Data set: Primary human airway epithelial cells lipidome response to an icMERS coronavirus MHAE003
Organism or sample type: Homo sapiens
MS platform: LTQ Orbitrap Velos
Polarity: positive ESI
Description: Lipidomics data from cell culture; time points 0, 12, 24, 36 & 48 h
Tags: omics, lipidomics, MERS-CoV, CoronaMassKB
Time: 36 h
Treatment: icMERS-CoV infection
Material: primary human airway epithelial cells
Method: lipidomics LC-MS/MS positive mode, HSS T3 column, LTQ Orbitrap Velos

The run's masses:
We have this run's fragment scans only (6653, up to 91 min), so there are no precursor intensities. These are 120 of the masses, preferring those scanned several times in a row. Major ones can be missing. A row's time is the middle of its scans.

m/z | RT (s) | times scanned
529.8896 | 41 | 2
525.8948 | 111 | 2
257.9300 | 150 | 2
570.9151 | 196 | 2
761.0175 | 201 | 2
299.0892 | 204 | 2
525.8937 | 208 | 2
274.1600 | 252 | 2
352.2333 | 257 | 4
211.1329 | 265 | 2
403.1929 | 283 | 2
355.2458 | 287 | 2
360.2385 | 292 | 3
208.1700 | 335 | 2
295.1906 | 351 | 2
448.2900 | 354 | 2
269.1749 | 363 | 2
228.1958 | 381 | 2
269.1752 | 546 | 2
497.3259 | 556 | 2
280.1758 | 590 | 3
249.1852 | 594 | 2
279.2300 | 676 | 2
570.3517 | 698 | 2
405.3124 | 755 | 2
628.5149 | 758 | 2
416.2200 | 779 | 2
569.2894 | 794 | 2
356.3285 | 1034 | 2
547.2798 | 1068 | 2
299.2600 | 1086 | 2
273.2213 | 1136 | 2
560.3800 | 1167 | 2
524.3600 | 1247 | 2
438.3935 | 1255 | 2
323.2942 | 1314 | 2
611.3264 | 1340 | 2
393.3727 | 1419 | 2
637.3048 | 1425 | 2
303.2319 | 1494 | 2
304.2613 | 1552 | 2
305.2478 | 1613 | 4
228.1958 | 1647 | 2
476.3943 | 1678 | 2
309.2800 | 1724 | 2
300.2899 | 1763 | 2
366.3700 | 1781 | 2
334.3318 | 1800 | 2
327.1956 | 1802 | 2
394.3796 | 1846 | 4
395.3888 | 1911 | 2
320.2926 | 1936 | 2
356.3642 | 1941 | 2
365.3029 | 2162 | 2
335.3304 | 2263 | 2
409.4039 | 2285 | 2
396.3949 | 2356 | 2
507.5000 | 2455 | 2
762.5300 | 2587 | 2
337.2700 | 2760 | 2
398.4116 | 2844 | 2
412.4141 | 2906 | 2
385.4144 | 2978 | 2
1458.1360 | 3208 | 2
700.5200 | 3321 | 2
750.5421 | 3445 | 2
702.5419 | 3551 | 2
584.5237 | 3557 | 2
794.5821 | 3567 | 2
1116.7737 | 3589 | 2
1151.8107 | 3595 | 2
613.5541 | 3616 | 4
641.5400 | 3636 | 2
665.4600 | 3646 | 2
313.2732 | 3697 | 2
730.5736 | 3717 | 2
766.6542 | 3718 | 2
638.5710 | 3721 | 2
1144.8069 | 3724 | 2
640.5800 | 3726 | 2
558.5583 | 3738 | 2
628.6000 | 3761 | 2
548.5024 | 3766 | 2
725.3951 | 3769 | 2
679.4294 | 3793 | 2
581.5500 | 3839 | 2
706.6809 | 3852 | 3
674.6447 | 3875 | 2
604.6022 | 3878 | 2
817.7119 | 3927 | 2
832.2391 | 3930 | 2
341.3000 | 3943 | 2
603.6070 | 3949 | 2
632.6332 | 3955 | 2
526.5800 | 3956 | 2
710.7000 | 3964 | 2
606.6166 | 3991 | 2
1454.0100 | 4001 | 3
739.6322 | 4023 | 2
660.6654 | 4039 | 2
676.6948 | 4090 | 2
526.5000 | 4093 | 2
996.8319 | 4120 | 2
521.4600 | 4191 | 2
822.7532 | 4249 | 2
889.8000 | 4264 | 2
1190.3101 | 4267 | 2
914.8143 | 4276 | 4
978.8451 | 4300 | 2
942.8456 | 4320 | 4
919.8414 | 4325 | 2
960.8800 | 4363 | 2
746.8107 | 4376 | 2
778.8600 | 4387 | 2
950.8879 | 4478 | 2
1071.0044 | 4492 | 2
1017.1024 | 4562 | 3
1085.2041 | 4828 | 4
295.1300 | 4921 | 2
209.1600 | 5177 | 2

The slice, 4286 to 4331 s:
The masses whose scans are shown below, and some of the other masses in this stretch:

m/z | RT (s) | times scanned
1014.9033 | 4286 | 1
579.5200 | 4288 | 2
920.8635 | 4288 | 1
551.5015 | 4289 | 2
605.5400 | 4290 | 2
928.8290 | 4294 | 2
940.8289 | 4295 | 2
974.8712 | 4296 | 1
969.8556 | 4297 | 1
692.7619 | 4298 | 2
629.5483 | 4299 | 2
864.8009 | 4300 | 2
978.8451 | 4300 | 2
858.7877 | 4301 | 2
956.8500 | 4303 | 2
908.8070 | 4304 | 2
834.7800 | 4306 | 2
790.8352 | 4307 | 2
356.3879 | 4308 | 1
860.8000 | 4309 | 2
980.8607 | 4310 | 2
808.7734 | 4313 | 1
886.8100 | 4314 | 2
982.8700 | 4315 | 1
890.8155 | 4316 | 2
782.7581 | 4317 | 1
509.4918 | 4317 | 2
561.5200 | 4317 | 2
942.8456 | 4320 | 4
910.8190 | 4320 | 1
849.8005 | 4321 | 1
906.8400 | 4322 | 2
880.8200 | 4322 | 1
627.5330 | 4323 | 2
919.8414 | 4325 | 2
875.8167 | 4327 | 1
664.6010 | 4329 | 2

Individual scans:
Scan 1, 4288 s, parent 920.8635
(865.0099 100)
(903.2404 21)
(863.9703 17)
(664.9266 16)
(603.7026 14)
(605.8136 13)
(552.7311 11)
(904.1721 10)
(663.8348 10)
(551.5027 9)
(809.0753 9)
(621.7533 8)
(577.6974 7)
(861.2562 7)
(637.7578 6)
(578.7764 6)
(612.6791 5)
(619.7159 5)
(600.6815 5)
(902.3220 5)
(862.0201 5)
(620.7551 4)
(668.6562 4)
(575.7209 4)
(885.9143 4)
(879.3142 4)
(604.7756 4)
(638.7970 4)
Best ion formula, uncertain: C58H114NO6+.

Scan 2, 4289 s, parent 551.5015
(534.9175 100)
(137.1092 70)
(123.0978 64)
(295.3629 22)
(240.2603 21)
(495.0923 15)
The ion is C35H67O4+. This scan alone may not settle the call.

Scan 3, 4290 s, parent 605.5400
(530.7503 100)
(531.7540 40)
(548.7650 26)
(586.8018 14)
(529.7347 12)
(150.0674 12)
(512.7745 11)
The ion is C39H71O4+. What was isolated is the M+2 isotope of that ion.

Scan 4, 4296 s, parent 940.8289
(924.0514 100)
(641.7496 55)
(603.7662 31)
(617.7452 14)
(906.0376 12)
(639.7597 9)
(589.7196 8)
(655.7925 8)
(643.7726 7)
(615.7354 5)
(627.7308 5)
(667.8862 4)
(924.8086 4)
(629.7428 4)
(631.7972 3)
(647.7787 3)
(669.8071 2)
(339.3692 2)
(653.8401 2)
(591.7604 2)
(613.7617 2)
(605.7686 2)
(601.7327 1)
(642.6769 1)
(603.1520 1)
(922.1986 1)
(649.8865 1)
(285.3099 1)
Best ion formula, uncertain: C60H110NO6+. Some main peaks are unassigned, so the spectrum may be mixed.

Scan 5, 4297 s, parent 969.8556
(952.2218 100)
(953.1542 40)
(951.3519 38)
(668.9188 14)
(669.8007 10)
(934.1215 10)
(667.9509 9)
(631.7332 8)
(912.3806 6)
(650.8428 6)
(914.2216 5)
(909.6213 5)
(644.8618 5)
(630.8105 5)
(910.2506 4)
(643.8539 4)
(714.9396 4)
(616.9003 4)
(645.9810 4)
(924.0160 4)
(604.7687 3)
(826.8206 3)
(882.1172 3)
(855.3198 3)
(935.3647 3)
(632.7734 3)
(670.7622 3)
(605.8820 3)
The ion is C61H113N2O6+. This ion alone may not settle the call. Some main peaks are unassigned, so the spectrum may be mixed.

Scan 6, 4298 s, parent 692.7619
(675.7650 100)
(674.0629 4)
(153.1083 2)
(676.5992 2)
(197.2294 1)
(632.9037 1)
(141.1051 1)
Reads as inorganic or metal-containing ion. This scan alone may not settle the call.

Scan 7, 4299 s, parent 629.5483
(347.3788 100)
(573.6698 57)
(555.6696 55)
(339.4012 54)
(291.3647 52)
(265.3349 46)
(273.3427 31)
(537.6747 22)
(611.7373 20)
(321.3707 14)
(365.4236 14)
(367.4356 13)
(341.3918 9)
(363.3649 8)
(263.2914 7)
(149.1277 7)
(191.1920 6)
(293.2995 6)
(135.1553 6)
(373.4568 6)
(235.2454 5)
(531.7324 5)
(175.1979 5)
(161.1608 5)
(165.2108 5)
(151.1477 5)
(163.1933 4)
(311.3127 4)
Best ion formula, uncertain: C41H73O4+. Some main peaks are unassigned, so the spectrum may be mixed.

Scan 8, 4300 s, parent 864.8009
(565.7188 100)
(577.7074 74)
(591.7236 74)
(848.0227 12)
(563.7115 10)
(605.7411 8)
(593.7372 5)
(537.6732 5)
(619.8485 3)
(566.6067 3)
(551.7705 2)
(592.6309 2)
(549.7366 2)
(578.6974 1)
Best ion formula, uncertain: C54H106NO6+. This scan alone may not settle the call.

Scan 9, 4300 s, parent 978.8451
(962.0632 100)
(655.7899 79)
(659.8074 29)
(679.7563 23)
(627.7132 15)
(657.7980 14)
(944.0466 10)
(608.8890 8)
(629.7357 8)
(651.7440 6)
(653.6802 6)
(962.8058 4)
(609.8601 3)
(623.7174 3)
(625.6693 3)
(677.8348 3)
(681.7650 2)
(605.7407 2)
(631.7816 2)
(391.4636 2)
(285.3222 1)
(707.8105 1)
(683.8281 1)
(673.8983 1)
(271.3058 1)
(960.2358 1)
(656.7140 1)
Best ion formula, uncertain: C63H112NO6+.

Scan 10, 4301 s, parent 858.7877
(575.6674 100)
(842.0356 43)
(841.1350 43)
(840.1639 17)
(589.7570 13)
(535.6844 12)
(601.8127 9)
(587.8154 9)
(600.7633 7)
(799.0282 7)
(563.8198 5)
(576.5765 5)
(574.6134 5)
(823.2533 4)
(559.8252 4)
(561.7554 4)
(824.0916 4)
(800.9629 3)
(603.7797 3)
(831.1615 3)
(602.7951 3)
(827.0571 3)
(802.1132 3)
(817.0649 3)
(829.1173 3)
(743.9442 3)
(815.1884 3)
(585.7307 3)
Best ion formula, uncertain: C55H104NO5+. This scan alone may not settle the call.

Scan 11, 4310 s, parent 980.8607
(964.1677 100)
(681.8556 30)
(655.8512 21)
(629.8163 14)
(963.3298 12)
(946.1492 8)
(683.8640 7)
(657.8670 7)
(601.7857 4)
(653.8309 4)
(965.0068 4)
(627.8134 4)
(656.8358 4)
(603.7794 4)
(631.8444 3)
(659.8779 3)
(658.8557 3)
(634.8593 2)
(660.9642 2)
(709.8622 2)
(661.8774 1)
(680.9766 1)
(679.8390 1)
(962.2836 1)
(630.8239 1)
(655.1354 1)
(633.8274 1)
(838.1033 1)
Best ion formula, uncertain: C63H114NO6+. Some main peaks are unassigned, so the spectrum may be mixed.

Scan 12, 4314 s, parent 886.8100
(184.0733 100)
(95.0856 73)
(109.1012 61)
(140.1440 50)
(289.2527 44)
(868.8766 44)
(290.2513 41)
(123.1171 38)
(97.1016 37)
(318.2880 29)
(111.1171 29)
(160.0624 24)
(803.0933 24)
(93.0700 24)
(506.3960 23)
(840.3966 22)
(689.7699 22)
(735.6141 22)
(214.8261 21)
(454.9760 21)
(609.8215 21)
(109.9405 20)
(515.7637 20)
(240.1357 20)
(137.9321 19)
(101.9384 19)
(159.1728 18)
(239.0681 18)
Fragments with one fitting formula: 140.1440 C9H18N+, 123.1171 C9H15+, 111.1171 C8H15+, 109.1012 C8H13+, 97.1016 C7H13+, 95.0856 C7H11+, 93.0700 C7H9+.

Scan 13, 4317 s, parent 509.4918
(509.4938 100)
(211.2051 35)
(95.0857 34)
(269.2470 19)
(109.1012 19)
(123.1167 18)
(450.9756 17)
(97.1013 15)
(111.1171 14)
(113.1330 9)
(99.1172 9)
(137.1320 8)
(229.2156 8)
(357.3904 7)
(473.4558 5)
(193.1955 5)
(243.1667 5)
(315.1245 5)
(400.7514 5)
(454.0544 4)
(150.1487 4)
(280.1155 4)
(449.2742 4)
Best ion formula, uncertain: C33H65O3+. This scan alone may not settle the call.
Peaks: m/z 95.0857 C7H11+; m/z 97.1013 C7H13+; m/z 99.1172 C7H15+; m/z 109.1012 C8H13+; m/z 111.1171 C8H15+; m/z 113.1330 C8H17+; m/z 123.1167 C9H15+; m/z 137.1320 C10H17+; m/z 193.1955 C14H25+; m/z 211.2051 C14H27O+; m/z 229.2156 C14H29O2+; m/z 269.2470 C17H33O2+; m/z 509.4938 C33H65O3+ precursor

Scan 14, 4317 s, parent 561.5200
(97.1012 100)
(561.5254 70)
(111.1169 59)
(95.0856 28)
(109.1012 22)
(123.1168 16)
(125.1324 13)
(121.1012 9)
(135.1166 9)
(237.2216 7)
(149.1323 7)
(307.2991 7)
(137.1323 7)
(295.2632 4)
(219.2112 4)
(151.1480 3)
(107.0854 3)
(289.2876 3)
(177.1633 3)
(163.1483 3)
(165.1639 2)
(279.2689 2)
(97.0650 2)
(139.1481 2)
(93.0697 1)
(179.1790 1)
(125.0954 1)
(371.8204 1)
Formula candidates: C32H69N2O5+, score 0.47; C37H69O3+, score 0.16. Fragments with one fitting formula: 149.1323 C11H17+, 137.1323 C10H17+, 135.1166 C10H15+, 125.1324 C9H17+, 123.1168 C9H15+, 121.1012 C9H13+, 111.1169 C8H15+, 109.1012 C8H13+, 97.1012 C7H13+, 95.0856 C7H11+.

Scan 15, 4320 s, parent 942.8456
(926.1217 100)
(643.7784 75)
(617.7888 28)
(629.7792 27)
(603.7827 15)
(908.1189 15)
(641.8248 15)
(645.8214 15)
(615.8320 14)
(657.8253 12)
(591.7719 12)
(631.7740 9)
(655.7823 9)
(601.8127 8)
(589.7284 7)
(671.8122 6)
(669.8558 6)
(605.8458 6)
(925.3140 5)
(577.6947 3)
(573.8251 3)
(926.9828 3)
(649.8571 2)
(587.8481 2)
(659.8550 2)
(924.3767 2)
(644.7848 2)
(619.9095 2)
Best ion formula, uncertain: C60H112NO6+.

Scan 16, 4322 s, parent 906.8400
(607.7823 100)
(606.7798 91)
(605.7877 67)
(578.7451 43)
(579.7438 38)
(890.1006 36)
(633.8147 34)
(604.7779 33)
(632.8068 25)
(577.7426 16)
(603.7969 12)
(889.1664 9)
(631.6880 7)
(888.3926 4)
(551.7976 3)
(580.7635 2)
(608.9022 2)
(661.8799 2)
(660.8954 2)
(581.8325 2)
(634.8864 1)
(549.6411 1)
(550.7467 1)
Best ion formula, uncertain: C57H112NO6+. This scan alone may not settle the call.

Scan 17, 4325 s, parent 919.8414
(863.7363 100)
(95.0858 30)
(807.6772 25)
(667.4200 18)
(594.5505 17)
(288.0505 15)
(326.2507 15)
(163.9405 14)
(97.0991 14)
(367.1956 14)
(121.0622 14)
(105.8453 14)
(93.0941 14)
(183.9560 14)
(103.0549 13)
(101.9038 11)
Fragments with one fitting formula: 103.0549 C8H7+, 95.0858 C7H11+.

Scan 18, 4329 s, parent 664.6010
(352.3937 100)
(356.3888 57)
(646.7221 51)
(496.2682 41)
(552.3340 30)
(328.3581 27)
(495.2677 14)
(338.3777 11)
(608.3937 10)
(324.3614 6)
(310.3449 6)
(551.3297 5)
Reads as inorganic or metal-containing ion. This scan alone may not settle the call.

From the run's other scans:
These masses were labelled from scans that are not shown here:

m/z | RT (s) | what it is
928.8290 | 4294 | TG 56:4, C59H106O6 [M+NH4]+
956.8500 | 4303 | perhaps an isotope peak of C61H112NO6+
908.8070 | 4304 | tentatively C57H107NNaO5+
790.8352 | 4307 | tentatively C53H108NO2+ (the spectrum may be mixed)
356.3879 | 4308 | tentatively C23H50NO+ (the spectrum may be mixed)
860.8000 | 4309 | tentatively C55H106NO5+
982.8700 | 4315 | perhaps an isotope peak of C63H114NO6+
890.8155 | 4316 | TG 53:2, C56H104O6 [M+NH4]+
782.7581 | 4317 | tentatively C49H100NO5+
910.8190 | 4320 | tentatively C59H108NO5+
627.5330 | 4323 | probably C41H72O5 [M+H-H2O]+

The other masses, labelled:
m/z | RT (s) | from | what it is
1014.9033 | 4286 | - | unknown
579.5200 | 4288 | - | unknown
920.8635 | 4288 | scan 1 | tentatively C58H114NO6+
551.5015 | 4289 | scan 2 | probably C35H67O4+
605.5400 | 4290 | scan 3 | perhaps an isotope peak of C39H71O4+
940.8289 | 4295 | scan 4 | tentatively C60H110NO6+ (the spectrum may be mixed)
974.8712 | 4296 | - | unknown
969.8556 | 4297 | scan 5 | probably C61H113N2O6+ (the spectrum may be mixed)
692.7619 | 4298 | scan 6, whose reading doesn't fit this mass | unknown
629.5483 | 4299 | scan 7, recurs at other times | tentatively C41H73O4+ (the spectrum may be mixed) (perhaps background, or a peak's tail)
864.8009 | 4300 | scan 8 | tentatively C54H106NO6+
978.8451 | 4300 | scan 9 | tentatively C63H112NO6+
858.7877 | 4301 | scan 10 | tentatively C55H104NO5+
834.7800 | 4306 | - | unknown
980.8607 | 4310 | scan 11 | tentatively C63H114NO6+ (the spectrum may be mixed)
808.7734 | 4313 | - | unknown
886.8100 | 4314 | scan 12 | unknown
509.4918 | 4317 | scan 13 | tentatively C33H65O3+
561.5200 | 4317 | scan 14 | unknown
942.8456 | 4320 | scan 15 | tentatively C60H112NO6+
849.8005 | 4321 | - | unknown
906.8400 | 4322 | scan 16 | tentatively C57H112NO6+
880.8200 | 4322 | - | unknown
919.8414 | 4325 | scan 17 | unknown
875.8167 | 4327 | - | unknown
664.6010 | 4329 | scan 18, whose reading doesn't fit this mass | unknown